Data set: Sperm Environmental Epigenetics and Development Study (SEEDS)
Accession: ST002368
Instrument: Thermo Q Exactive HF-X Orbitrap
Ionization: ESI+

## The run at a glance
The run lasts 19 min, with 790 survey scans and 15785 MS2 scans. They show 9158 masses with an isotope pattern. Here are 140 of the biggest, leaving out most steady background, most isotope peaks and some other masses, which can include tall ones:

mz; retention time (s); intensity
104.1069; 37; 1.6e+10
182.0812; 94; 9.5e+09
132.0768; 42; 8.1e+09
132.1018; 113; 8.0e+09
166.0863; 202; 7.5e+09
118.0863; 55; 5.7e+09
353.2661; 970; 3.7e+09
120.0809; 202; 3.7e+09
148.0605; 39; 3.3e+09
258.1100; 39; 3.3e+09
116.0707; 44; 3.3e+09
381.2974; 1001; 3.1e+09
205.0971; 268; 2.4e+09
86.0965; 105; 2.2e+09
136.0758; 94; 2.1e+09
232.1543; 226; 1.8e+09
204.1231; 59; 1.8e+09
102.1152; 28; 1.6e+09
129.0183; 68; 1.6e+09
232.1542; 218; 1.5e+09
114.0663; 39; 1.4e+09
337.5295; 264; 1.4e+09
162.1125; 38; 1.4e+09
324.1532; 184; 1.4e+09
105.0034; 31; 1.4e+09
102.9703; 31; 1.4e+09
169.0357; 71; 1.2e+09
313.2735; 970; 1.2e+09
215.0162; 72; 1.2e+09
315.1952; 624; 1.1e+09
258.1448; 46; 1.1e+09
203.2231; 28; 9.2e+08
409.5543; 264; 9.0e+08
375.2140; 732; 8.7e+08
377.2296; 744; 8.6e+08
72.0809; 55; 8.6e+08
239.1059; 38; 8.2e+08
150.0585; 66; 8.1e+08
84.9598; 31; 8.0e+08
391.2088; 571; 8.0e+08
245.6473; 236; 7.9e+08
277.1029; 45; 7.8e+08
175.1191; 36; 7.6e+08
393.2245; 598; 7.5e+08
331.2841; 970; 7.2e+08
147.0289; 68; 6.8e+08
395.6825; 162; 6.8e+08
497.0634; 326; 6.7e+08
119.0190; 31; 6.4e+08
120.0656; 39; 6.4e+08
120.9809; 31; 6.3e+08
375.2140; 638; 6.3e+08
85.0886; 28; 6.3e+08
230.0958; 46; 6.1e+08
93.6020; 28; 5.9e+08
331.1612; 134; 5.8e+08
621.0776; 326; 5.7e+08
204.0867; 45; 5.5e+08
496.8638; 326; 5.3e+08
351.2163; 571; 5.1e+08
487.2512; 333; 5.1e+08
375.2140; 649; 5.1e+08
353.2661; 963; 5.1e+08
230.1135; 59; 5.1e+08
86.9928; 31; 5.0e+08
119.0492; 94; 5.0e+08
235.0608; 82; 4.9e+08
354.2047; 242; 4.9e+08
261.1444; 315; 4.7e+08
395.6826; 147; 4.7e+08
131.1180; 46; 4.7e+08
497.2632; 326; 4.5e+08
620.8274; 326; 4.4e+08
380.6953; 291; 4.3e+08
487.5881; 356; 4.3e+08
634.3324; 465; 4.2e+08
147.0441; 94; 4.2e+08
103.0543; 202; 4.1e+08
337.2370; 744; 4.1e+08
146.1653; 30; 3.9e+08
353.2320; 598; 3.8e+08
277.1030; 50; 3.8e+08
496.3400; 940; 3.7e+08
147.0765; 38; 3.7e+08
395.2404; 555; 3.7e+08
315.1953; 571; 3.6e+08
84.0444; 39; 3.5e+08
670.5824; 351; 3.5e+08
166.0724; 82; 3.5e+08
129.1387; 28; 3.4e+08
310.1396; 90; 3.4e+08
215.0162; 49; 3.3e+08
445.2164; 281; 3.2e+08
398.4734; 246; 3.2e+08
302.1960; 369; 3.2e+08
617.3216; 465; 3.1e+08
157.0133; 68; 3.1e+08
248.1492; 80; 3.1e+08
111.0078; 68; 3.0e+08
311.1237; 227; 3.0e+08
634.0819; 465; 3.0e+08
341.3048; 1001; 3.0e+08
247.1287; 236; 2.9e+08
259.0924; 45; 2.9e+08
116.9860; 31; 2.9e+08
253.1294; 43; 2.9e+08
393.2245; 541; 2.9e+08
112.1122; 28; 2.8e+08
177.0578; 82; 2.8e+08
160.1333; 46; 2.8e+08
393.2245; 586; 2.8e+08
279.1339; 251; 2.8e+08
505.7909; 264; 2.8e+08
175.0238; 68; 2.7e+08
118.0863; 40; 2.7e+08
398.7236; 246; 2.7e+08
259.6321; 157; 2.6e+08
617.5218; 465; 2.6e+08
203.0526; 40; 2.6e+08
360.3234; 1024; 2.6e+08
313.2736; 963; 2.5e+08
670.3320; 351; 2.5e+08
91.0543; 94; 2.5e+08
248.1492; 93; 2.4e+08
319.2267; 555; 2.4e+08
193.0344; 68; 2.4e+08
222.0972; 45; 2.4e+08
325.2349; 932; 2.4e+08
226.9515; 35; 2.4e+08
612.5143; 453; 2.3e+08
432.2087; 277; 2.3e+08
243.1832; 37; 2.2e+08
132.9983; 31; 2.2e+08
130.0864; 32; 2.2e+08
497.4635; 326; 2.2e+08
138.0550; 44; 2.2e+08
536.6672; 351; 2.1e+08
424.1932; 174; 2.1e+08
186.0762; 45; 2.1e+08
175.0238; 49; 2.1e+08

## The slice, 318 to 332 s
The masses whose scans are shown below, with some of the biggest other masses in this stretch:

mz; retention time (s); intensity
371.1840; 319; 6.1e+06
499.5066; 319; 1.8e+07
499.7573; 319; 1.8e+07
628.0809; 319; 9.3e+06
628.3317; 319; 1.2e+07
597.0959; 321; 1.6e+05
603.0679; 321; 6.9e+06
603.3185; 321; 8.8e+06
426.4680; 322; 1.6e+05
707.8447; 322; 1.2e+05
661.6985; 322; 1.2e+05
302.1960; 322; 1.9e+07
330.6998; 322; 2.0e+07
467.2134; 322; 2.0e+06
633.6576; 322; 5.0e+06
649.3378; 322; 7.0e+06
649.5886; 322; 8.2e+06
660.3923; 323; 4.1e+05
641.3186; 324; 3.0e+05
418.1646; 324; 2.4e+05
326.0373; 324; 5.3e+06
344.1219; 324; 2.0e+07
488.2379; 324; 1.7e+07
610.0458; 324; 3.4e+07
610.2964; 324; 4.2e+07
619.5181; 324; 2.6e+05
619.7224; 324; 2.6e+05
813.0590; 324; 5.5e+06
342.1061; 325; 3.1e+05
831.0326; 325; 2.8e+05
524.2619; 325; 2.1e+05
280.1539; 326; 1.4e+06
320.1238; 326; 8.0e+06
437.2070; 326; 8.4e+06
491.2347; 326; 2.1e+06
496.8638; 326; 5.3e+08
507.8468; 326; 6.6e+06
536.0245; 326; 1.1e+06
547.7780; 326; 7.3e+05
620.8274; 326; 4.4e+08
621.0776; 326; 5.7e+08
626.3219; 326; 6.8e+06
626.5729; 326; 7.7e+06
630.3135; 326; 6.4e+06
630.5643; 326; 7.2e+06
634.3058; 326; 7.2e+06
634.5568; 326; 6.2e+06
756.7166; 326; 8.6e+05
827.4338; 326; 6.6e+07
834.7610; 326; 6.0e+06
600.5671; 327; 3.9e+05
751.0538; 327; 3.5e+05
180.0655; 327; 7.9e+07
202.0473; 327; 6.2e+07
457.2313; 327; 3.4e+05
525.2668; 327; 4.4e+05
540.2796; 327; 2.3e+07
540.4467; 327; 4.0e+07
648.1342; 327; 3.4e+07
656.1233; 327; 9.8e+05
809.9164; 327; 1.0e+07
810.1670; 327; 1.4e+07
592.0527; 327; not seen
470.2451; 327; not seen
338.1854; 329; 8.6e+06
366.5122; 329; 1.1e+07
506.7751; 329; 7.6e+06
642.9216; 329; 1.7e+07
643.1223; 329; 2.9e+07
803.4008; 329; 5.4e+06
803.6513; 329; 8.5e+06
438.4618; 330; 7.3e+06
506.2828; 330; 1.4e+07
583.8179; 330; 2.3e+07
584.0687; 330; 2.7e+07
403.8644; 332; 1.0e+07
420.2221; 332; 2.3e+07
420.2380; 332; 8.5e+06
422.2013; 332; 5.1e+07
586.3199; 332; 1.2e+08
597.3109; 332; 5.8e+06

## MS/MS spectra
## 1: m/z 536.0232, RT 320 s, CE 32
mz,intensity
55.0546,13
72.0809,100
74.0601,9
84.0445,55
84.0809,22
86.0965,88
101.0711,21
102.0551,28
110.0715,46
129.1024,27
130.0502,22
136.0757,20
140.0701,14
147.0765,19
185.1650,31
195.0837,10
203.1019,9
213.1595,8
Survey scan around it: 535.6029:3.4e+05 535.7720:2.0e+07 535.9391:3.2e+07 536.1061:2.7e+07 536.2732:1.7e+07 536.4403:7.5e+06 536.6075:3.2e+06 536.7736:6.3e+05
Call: Low-mass fragments fit 147.0765 C5H11N2O3+, 136.0757 C8H10NO+, 130.0502 C5H8NO3+, 129.1024 C6H13N2O+, 110.0715 C5H8N3+, 102.0551 C4H8NO2+, 101.0711 C4H9N2O+, 86.0965 C5H12N+, 84.0809 C5H10N+, 84.0445 C4H6NO+, 74.0601 C3H8NO+, 72.0809 C4H10N+, 55.0546 C4H7+. Commonly read as 136.0757 (tyrosine immonium), 110.0715 (histidine immonium), 86.0965 (leucine or isoleucine immonium), though other structures fit. The spectrum may be mixed.

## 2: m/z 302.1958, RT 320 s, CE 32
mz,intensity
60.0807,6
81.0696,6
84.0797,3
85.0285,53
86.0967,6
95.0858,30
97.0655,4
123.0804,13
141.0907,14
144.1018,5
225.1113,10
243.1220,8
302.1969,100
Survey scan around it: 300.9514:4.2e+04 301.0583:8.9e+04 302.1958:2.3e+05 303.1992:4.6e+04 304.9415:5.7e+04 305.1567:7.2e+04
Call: [M+H]+ of CAR 8:1;O, C15H27NO5 (rule-based lipid annotation).
Assigned peaks:
302.1969 = C15H28NO5+ (precursor)
243.1220 = C12H19O5+ (C3H9N lost)
225.1113 = C12H17O4+
144.1018 = C7H14NO2+
141.0907 = C8H13O2+
123.0804 = C8H11O+
97.0655 = C6H9O+
95.0858 = C7H11+
86.0967 = C5H12N+
85.0285 = C4H5O2+
81.0696 = C6H9+
60.0807 = C3H10N+

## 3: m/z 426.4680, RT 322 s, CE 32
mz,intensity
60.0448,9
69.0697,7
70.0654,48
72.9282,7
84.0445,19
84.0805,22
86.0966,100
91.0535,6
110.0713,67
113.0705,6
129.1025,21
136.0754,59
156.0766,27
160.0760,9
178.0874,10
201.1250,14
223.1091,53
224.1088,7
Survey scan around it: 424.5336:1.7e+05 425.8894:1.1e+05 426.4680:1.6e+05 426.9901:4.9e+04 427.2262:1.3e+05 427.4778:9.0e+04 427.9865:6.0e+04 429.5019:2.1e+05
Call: Low-mass fragments fit 156.0766 C6H10N3O2+, 129.1025 C6H13N2O+, 113.0705 C5H9N2O+, 110.0713 C5H8N3+, 86.0966 C5H12N+, 84.0805 C5H10N+, 84.0445 C4H6NO+, 70.0654 C4H8N+, 69.0697 C5H9+, 60.0448 C2H6NO+. Commonly read as 110.0713 (histidine immonium), 86.0966 (leucine or isoleucine immonium), 84.0805 (lysine or pipecolate immonium), though other structures fit. The spectrum may be mixed.

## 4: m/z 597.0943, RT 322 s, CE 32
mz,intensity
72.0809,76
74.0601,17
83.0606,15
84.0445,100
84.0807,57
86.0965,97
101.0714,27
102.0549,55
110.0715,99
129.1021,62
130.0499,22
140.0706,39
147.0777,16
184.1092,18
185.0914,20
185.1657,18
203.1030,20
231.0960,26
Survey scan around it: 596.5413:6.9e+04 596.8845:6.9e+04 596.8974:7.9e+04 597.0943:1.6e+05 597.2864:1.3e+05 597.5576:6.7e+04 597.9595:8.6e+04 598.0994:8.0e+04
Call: Low-mass fragments fit 140.0706 C7H10NO2+, 130.0499 C5H8NO3+, 129.1021 C6H13N2O+, 110.0715 C5H8N3+, 102.0549 C4H8NO2+, 101.0714 C4H9N2O+, 86.0965 C5H12N+, 84.0807 C5H10N+, 84.0445 C4H6NO+, 83.0606 C4H7N2+, 74.0601 C3H8NO+, 72.0809 C4H10N+. Commonly read as 110.0715 (histidine immonium), 86.0965 (leucine or isoleucine immonium), 84.0807 (lysine or pipecolate immonium), though other structures fit. The spectrum may be mixed.

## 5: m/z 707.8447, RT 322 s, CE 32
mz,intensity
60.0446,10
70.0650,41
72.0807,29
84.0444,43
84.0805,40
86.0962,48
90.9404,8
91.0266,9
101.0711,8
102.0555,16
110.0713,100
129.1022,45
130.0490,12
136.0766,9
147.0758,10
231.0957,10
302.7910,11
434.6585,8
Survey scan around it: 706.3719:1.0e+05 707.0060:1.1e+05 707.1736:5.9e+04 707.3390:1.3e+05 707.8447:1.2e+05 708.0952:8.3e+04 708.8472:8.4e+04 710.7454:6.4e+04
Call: Low-mass fragments fit 129.1022 C6H13N2O+, 110.0713 C5H8N3+, 102.0555 C4H8NO2+, 101.0711 C4H9N2O+, 86.0962 C5H12N+, 84.0805 C5H10N+, 84.0444 C4H6NO+, 72.0807 C4H10N+, 70.0650 C4H8N+, 60.0446 C2H6NO+. Commonly read as 110.0713 (histidine immonium), 86.0962 (leucine or isoleucine immonium), 84.0805 (lysine or pipecolate immonium), though other structures fit. The spectrum may be mixed.

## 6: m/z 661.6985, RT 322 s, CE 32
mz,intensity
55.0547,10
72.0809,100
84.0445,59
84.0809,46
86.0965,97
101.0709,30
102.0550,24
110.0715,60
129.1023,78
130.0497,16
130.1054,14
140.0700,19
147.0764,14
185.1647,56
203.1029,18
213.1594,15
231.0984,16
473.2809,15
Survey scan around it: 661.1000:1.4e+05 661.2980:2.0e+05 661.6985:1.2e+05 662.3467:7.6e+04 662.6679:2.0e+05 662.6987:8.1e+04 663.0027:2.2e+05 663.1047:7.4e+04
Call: Low-mass fragments fit 147.0764 C5H11N2O3+, 130.0497 C5H8NO3+, 129.1023 C6H13N2O+, 110.0715 C5H8N3+, 102.0550 C4H8NO2+, 101.0709 C4H9N2O+, 86.0965 C5H12N+, 84.0809 C5H10N+, 84.0445 C4H6NO+, 72.0809 C4H10N+, 55.0547 C4H7+. Commonly read as 110.0715 (histidine immonium), 86.0965 (leucine or isoleucine immonium), 84.0809 (lysine or pipecolate immonium), though other structures fit. Ranked ion formulas (unconfirmed): C44H89N2O+, score 0.24. The spectrum may be mixed.

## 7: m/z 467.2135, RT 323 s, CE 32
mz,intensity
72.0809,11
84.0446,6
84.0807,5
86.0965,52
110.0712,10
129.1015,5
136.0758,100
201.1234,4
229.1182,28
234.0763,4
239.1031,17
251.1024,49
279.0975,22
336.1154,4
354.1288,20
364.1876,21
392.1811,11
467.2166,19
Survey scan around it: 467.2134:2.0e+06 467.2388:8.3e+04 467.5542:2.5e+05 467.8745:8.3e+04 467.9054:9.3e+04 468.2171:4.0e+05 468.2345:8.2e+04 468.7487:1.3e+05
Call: Ion C21H31N4O8+, likely [M+H]+ of C21H30N4O8; structure open. Estimated probability 0.99.
Assigned peaks:
467.2166 = C21H31N4O8+ (precursor)
392.1811 = C19H26N3O6+ (C2H5NO2 lost)
364.1876 = C18H26N3O5+
354.1288 = C15H20N3O7+
279.0975 = C13H15N2O5+
251.1024 = C12H15N2O4+
239.1031 = C11H15N2O4+
229.1182 = C10H17N2O4+
136.0758 = C8H10NO+
129.1015 = C6H13N2O+
110.0712 = C5H8N3+
86.0965 = C5H12N+
84.0807 = C5H10N+
84.0446 = C4H6NO+
72.0809 = C4H10N+

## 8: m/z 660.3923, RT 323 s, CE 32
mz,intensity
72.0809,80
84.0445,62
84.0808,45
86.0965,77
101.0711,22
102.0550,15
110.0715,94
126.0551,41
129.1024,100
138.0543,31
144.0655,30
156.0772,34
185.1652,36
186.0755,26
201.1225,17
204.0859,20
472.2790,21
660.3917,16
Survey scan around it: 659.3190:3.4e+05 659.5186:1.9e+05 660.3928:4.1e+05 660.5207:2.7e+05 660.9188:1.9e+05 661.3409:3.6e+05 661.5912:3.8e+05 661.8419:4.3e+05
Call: Ion C29H54N7O10+, likely [M+H]+ of C29H53N7O10; structure open. Estimated probability 0.98.
Assigned peaks:
660.3917 = C29H54N7O10+ (precursor)
472.2790 = C23H40N2O8+•
204.0859 = C8H14NO5+
186.0755 = C8H12NO4+
185.1652 = C10H21N2O+
156.0772 = C6H10N3O2+
144.0655 = C6H10NO3+
138.0543 = C7H8NO2+
129.1024 = C6H13N2O+
126.0551 = C6H8NO2+
110.0715 = C5H8N3+
102.0550 = C4H8NO2+
101.0711 = C4H9N2O+
86.0965 = C5H12N+
84.0808 = C5H10N+
84.0445 = C4H6NO+
72.0809 = C4H10N+

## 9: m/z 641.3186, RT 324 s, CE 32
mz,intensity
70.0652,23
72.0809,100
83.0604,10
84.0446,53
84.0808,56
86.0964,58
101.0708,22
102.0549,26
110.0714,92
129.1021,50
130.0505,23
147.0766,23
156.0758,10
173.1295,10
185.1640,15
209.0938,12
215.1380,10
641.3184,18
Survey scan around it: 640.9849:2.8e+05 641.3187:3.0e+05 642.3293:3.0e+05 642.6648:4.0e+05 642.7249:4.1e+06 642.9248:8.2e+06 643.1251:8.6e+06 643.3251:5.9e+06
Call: Low-mass fragments fit 147.0766 C5H11N2O3+, 130.0505 C5H8NO3+, 129.1021 C6H13N2O+, 110.0714 C5H8N3+, 102.0549 C4H8NO2+, 101.0708 C4H9N2O+, 86.0964 C5H12N+, 84.0808 C5H10N+, 84.0446 C4H6NO+, 83.0604 C4H7N2+, 72.0809 C4H10N+, 70.0652 C4H8N+. Commonly read as 110.0714 (histidine immonium), 86.0964 (leucine or isoleucine immonium), 84.0808 (lysine or pipecolate immonium), though other structures fit. The spectrum may be mixed.

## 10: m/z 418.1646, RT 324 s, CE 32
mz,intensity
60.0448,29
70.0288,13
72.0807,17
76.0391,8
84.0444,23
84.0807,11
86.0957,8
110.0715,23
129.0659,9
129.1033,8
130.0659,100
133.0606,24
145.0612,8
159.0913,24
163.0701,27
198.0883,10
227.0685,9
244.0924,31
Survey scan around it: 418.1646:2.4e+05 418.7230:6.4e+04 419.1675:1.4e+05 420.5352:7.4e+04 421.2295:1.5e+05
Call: Low-mass fragments fit 159.0913 C10H11N2+, 145.0612 C5H9N2O3+, 129.0659 C5H9N2O2+, 110.0715 C5H8N3+, 84.0807 C5H10N+, 84.0444 C4H6NO+, 76.0391 C2H6NO2+, 72.0807 C4H10N+, 70.0288 C3H4NO+, 60.0448 C2H6NO+. Commonly read as 159.0913 (tryptophan immonium), 110.0715 (histidine immonium), 84.0444 (glutamate or glutamine fragment), though other structures fit.

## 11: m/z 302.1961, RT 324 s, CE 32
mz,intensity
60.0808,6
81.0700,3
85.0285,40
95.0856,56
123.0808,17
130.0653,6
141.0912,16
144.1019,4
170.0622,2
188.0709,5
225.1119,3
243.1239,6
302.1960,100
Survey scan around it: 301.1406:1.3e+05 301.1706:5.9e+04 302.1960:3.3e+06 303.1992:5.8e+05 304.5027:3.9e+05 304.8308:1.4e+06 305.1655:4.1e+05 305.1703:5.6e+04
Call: Fragments are those of a acylcarnitine. Mass fits CAR 8:1;O, C15H27NO5, as [M+H]+.
Assigned peaks:
302.1960 = C15H28NO5+ (precursor)
243.1239 = C12H19O5+ (C3H9N lost)
225.1119 = C12H17O4+
144.1019 = C7H14NO2+
141.0912 = C8H13O2+
130.0653 = C9H8N+
123.0808 = C8H11O+
95.0856 = C7H11+
85.0285 = C4H5O2+
81.0700 = C6H9+
60.0808 = C3H10N+

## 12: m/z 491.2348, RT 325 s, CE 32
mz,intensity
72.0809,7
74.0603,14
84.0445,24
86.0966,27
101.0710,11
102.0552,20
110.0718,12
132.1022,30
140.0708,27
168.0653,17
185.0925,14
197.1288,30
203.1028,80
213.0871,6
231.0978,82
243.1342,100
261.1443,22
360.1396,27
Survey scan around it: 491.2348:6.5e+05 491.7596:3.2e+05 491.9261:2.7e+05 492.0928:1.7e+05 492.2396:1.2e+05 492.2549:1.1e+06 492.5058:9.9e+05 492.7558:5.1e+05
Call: Ion C20H35N4O10+, likely [M+H]+ of C20H34N4O10; structure open. Estimated probability 0.99.
Assigned peaks:
360.1396 = C14H22N3O8+
261.1443 = C11H21N2O5+
243.1342 = C11H19N2O4+
231.0978 = C9H15N2O5+
213.0871 = C9H13N2O4+
203.1028 = C8H15N2O4+
197.1288 = C10H17N2O2+
185.0925 = C8H13N2O3+
168.0653 = C8H10NO3+
140.0708 = C7H10NO2+
132.1022 = C6H14NO2+
110.0718 = C5H8N3+
102.0552 = C4H8NO2+
101.0710 = C4H9N2O+
86.0966 = C5H12N+
84.0445 = C4H6NO+
74.0603 = C3H8NO+
72.0809 = C4H10N+
Structure candidates for C20H34N4O10 [M+H]+, most likely first:
CC(C)CC(NC(=O)C(CCC(=O)O)NC(=O)C(CCC(=O)O)NC(=O)C(N)C(C)O)C(=O)O (in silico): 0.09
CCC(C)C(NC(=O)C(CCC(=O)O)NC(=O)C(CCC(=O)O)NC(=O)C(N)C(C)O)C(=O)O (in silico): 0.03
something else: 0.88

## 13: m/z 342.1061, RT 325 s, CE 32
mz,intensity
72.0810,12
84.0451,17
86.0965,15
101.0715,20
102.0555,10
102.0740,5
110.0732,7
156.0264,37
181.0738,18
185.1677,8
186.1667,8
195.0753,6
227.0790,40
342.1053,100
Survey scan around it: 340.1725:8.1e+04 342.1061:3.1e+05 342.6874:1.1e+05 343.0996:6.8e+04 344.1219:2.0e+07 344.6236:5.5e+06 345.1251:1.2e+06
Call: [M+Na]+ of C15H17N3O5; a weak lead is aspartyltryptophan, NC(CC(=O)O)C(=O)NC(Cc1c[nH]c2ccccc12)C(=O)O or something close to it. Another ion of the same compound would help confirm this. Estimated probability 0.51.
Assigned peaks:
342.1053 = C15H17N3NaO5+ (precursor)
227.0790 = C11H12N2NaO2+
181.0738 = C10H10N2Na+
156.0264 = C4H7NNaO4+
102.0555 = C4H8NO2+
101.0715 = C4H9N2O+
86.0965 = C5H12N+
84.0451 = C4H6NO+
72.0810 = C4H10N+

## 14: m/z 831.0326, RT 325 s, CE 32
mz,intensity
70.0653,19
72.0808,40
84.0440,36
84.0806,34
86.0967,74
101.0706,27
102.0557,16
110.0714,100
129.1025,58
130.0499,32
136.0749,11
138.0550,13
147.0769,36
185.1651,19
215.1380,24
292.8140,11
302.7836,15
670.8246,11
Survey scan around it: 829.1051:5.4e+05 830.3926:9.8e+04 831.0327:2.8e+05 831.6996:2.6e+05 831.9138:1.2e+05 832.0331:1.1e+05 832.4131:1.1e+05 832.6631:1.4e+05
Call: Low-mass fragments fit 147.0769 C5H11N2O3+, 138.0550 C7H8NO2+, 130.0499 C5H8NO3+, 129.1025 C6H13N2O+, 110.0714 C5H8N3+, 101.0706 C4H9N2O+, 86.0967 C5H12N+, 84.0806 C5H10N+, 84.0440 C4H6NO+, 72.0808 C4H10N+, 70.0653 C4H8N+. Commonly read as 110.0714 (histidine immonium), 86.0967 (leucine or isoleucine immonium), 84.0806 (lysine or pipecolate immonium), though other structures fit. The spectrum may be mixed.

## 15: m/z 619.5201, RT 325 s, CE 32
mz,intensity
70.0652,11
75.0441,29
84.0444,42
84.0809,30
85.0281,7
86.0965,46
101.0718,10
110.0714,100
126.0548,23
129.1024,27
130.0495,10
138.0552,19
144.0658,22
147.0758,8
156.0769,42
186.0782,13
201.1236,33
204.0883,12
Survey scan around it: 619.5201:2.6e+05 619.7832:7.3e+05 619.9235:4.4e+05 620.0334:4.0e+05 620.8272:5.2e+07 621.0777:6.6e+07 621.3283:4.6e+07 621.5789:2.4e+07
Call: Low-mass fragments fit 156.0769 C6H10N3O2+, 144.0658 C6H10NO3+, 138.0552 C7H8NO2+, 130.0495 C5H8NO3+, 129.1024 C6H13N2O+, 126.0548 C6H8NO2+, 110.0714 C5H8N3+, 86.0965 C5H12N+, 85.0281 C4H5O2+, 84.0809 C5H10N+, 84.0444 C4H6NO+, 75.0441 C3H7O2+, 70.0652 C4H8N+. Commonly read as 110.0714 (histidine immonium), 86.0965 (leucine or isoleucine immonium), 84.0809 (lysine or pipecolate immonium), though other structures fit. The spectrum may be mixed.

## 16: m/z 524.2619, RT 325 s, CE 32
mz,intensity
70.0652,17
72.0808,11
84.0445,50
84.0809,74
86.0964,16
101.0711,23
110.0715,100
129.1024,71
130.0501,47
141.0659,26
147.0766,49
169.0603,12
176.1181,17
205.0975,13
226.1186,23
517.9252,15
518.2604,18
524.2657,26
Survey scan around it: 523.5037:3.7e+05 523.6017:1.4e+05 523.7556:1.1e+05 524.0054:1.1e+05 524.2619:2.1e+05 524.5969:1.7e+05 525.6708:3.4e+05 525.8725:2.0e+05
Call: Low-mass fragments fit 169.0603 C7H9N2O3+, 147.0766 C5H11N2O3+, 141.0659 C6H9N2O2+, 130.0501 C5H8NO3+, 129.1024 C6H13N2O+, 110.0715 C5H8N3+, 101.0711 C4H9N2O+, 86.0964 C5H12N+, 84.0809 C5H10N+, 84.0445 C4H6NO+, 72.0808 C4H10N+, 70.0652 C4H8N+. Commonly read as 110.0715 (histidine immonium), 86.0964 (leucine or isoleucine immonium), 84.0809 (lysine or pipecolate immonium), though other structures fit. The spectrum may be mixed.

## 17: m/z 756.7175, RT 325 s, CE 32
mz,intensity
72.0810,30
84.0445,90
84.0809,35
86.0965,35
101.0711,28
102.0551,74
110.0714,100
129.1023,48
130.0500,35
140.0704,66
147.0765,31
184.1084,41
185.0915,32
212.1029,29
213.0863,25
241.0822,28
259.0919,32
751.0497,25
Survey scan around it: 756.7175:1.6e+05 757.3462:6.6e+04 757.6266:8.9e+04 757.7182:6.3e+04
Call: Low-mass fragments fit 147.0765 C5H11N2O3+, 140.0704 C7H10NO2+, 130.0500 C5H8NO3+, 129.1023 C6H13N2O+, 110.0714 C5H8N3+, 102.0551 C4H8NO2+, 101.0711 C4H9N2O+, 86.0965 C5H12N+, 84.0809 C5H10N+, 84.0445 C4H6NO+, 72.0810 C4H10N+. Commonly read as 110.0714 (histidine immonium), 86.0965 (leucine or isoleucine immonium), 84.0809 (lysine or pipecolate immonium), though other structures fit.

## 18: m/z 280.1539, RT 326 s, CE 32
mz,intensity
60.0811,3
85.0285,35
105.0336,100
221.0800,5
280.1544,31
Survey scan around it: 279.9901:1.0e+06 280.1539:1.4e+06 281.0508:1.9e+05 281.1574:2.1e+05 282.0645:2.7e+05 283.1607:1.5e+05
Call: Composition C15H22NO4+; not identified further. Estimated probability 1.00.
Assigned peaks:
280.1544 = C15H22NO4+ (precursor)
105.0336 = C7H5O+
85.0285 = C4H5O2+

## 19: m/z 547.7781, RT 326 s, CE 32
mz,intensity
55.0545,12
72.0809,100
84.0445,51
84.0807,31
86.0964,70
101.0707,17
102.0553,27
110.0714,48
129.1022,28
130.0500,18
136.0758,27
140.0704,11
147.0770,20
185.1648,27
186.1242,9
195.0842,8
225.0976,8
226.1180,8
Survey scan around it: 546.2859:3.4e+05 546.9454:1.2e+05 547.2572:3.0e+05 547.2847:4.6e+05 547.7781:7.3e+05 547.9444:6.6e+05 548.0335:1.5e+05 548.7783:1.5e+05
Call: Low-mass fragments fit 147.0770 C5H11N2O3+, 140.0704 C7H10NO2+, 136.0758 C8H10NO+, 130.0500 C5H8NO3+, 129.1022 C6H13N2O+, 110.0714 C5H8N3+, 102.0553 C4H8NO2+, 101.0707 C4H9N2O+, 86.0964 C5H12N+, 84.0807 C5H10N+, 84.0445 C4H6NO+, 72.0809 C4H10N+, 55.0545 C4H7+. Commonly read as 136.0758 (tyrosine immonium), 110.0714 (histidine immonium), 86.0964 (leucine or isoleucine immonium), though other structures fit. The spectrum may be mixed.

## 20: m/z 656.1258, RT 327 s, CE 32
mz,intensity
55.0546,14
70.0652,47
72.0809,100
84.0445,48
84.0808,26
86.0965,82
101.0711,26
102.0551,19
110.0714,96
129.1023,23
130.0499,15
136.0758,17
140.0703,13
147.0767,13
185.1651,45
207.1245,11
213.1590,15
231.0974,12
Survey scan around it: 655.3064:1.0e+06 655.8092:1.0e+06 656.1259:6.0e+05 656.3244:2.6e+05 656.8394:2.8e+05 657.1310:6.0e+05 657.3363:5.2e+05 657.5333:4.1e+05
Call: Low-mass fragments fit 147.0767 C5H11N2O3+, 136.0758 C8H10NO+, 130.0499 C5H8NO3+, 129.1023 C6H13N2O+, 110.0714 C5H8N3+, 102.0551 C4H8NO2+, 101.0711 C4H9N2O+, 86.0965 C5H12N+, 84.0808 C5H10N+, 84.0445 C4H6NO+, 72.0809 C4H10N+, 70.0652 C4H8N+, 55.0546 C4H7+. Commonly read as 136.0758 (tyrosine immonium), 110.0714 (histidine immonium), 86.0965 (leucine or isoleucine immonium), though other structures fit. The spectrum may be mixed.

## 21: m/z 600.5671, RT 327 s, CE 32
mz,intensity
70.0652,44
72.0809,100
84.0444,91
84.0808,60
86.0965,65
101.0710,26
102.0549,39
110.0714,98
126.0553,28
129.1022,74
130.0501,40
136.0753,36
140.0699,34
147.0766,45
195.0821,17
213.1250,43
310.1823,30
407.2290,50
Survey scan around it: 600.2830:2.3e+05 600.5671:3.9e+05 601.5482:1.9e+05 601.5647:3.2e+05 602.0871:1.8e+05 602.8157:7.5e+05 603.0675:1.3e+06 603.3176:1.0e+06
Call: Low-mass fragments fit 147.0766 C5H11N2O3+, 130.0501 C5H8NO3+, 129.1022 C6H13N2O+, 126.0553 C6H8NO2+, 110.0714 C5H8N3+, 102.0549 C4H8NO2+, 101.0710 C4H9N2O+, 86.0965 C5H12N+, 84.0808 C5H10N+, 84.0444 C4H6NO+, 72.0809 C4H10N+, 70.0652 C4H8N+. Commonly read as 110.0714 (histidine immonium), 86.0965 (leucine or isoleucine immonium), 84.0808 (lysine or pipecolate immonium), though other structures fit.

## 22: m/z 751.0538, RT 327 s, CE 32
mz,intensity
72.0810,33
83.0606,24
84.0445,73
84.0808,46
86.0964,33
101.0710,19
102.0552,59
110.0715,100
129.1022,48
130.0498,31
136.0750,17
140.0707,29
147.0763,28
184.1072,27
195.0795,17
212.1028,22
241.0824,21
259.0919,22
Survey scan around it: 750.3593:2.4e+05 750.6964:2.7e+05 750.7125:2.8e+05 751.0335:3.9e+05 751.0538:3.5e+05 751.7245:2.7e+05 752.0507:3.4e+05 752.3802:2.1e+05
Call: Low-mass fragments fit 147.0763 C5H11N2O3+, 140.0707 C7H10NO2+, 130.0498 C5H8NO3+, 129.1022 C6H13N2O+, 110.0715 C5H8N3+, 102.0552 C4H8NO2+, 101.0710 C4H9N2O+, 86.0964 C5H12N+, 84.0808 C5H10N+, 84.0445 C4H6NO+, 83.0606 C4H7N2+, 72.0810 C4H10N+. Commonly read as 110.0715 (histidine immonium), 86.0964 (leucine or isoleucine immonium), 84.0808 (lysine or pipecolate immonium), though other structures fit. The spectrum may be mixed.

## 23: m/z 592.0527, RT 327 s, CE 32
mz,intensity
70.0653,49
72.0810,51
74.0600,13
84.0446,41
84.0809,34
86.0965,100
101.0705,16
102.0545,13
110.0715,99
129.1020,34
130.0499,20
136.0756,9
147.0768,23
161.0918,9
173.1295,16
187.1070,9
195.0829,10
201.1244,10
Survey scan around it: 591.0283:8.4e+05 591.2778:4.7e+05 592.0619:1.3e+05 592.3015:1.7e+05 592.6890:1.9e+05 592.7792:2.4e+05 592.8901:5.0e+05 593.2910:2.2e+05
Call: Low-mass fragments fit 161.0918 C6H13N2O3+, 147.0768 C5H11N2O3+, 136.0756 C8H10NO+, 130.0499 C5H8NO3+, 129.1020 C6H13N2O+, 110.0715 C5H8N3+, 102.0545 C4H8NO2+, 101.0705 C4H9N2O+, 86.0965 C5H12N+, 84.0809 C5H10N+, 84.0446 C4H6NO+, 74.0600 C3H8NO+, 72.0810 C4H10N+, 70.0653 C4H8N+. Commonly read as 110.0715 (histidine immonium), 86.0965 (leucine or isoleucine immonium), 84.0809 (lysine or pipecolate immonium), though other structures fit.

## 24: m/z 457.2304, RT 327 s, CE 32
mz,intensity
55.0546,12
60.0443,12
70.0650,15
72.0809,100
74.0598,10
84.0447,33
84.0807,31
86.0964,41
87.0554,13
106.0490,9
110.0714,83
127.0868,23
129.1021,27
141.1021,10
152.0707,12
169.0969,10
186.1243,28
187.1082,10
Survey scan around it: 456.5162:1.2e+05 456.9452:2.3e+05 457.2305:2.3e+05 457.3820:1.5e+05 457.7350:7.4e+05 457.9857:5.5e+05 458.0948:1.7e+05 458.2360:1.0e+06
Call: Low-mass fragments fit 169.0969 C8H13N2O2+, 152.0707 C8H10NO2+, 141.1021 C7H13N2O+, 129.1021 C6H13N2O+, 127.0868 C6H11N2O+, 110.0714 C5H8N3+, 87.0554 C3H7N2O+, 86.0964 C5H12N+, 84.0807 C5H10N+, 84.0447 C4H6NO+, 74.0598 C3H8NO+, 72.0809 C4H10N+, 70.0650 C4H8N+, 60.0443 C2H6NO+, 55.0546 C4H7+. Commonly read as 110.0714 (histidine immonium), 86.0964 (leucine or isoleucine immonium), 84.0807 (lysine or pipecolate immonium), though other structures fit. The spectrum may be mixed.

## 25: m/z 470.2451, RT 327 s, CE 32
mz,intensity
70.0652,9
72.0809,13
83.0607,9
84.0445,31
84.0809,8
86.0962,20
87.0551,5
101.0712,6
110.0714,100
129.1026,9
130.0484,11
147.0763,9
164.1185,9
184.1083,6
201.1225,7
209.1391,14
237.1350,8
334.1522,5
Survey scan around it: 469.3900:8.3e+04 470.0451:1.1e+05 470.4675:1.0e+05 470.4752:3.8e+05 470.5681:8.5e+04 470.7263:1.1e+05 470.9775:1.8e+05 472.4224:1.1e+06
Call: Low-mass fragments fit 164.1185 C9H14N3+, 147.0763 C5H11N2O3+, 129.1026 C6H13N2O+, 110.0714 C5H8N3+, 101.0712 C4H9N2O+, 87.0551 C3H7N2O+, 86.0962 C5H12N+, 84.0809 C5H10N+, 84.0445 C4H6NO+, 83.0607 C4H7N2+, 72.0809 C4H10N+, 70.0652 C4H8N+. Commonly read as 110.0714 (histidine immonium), 86.0962 (leucine or isoleucine immonium), 84.0445 (glutamate or glutamine fragment), though other structures fit.

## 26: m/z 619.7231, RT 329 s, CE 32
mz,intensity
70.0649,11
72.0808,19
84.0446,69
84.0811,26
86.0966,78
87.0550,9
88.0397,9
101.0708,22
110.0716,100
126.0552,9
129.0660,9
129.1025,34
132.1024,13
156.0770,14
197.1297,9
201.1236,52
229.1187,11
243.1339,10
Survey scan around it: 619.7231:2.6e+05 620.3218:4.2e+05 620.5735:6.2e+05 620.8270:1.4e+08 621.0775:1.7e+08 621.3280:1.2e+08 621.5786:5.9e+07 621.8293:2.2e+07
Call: Low-mass fragments fit 156.0770 C6H10N3O2+, 132.1024 C6H14NO2+, 129.1025 C6H13N2O+, 129.0660 C5H9N2O2+, 126.0552 C6H8NO2+, 110.0716 C5H8N3+, 101.0708 C4H9N2O+, 88.0397 C3H6NO2+, 87.0550 C3H7N2O+, 86.0966 C5H12N+, 84.0811 C5H10N+, 84.0446 C4H6NO+, 72.0808 C4H10N+, 70.0649 C4H8N+. Commonly read as 110.0716 (histidine immonium), 86.0966 (leucine or isoleucine immonium), 84.0811 (lysine or pipecolate immonium), though other structures fit. The spectrum may be mixed.

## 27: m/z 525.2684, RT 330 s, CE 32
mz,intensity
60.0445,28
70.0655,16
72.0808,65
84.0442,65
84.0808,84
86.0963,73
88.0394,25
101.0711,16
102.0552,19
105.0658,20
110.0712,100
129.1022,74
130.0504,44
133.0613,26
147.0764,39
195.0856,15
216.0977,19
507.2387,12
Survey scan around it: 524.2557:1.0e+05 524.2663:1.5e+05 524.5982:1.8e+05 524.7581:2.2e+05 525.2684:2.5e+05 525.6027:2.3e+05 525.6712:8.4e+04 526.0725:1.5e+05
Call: Low-mass fragments fit 147.0764 C5H11N2O3+, 130.0504 C5H8NO3+, 129.1022 C6H13N2O+, 110.0712 C5H8N3+, 105.0658 C3H9N2O2+, 102.0552 C4H8NO2+, 101.0711 C4H9N2O+, 88.0394 C3H6NO2+, 86.0963 C5H12N+, 84.0808 C5H10N+, 84.0442 C4H6NO+, 72.0808 C4H10N+, 70.0655 C4H8N+, 60.0445 C2H6NO+. Commonly read as 110.0712 (histidine immonium), 86.0963 (leucine or isoleucine immonium), 84.0808 (lysine or pipecolate immonium), though other structures fit. The spectrum may be mixed.

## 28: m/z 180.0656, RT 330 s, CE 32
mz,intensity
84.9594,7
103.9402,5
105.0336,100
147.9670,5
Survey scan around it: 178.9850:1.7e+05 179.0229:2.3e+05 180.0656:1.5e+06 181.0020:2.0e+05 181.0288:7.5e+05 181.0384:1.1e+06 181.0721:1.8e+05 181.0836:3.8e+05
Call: Composition C9H10NO3+; not identified further. Estimated probability 1.00. Likely class: Benzene and substituted derivatives.
Assigned peaks:
105.0336 = C7H5O+ (C2H5NO2 lost)

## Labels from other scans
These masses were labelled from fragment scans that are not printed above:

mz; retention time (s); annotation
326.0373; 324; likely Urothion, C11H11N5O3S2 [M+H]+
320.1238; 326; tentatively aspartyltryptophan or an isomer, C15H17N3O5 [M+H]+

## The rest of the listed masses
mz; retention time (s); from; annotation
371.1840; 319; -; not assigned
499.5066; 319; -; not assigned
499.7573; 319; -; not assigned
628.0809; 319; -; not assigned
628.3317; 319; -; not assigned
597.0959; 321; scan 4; not assigned
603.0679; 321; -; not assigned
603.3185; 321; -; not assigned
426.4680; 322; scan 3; not assigned
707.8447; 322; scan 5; not assigned
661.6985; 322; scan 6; not assigned
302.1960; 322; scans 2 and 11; CAR 8:1;O, C15H27NO5 [M+H]+
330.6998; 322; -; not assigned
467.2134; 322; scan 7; probably C21H30N4O8 [M+H]+
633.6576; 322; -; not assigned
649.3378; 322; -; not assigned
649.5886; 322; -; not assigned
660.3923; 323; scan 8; probably C29H53N7O10 [M+H]+
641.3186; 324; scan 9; not assigned
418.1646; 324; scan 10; not assigned
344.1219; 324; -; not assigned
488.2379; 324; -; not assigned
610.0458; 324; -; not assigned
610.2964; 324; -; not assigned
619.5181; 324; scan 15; not assigned
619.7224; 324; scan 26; not assigned
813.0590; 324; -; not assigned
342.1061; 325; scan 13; tentatively aspartyltryptophan or an isomer, C15H17N3O5 [M+Na]+
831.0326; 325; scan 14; not assigned
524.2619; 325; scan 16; not assigned
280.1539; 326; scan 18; C15H22NO4+
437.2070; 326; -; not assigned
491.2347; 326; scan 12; probably C20H34N4O10 [M+H]+
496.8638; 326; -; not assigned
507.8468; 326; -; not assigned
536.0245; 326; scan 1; not assigned
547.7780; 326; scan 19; not assigned
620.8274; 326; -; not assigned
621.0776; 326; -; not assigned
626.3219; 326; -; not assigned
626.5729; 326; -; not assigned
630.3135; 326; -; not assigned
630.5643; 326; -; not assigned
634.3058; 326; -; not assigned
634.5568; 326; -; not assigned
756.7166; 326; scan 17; not assigned
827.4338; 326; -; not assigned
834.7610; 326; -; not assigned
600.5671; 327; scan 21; not assigned
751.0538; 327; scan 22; not assigned
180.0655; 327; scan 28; C9H10NO3+
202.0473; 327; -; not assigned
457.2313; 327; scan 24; not assigned
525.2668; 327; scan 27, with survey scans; probably an isotope peak of 523.2727
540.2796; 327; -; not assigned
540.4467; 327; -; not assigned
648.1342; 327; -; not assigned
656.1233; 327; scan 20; not assigned
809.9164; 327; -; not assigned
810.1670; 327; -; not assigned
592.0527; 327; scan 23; not assigned
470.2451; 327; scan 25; not assigned
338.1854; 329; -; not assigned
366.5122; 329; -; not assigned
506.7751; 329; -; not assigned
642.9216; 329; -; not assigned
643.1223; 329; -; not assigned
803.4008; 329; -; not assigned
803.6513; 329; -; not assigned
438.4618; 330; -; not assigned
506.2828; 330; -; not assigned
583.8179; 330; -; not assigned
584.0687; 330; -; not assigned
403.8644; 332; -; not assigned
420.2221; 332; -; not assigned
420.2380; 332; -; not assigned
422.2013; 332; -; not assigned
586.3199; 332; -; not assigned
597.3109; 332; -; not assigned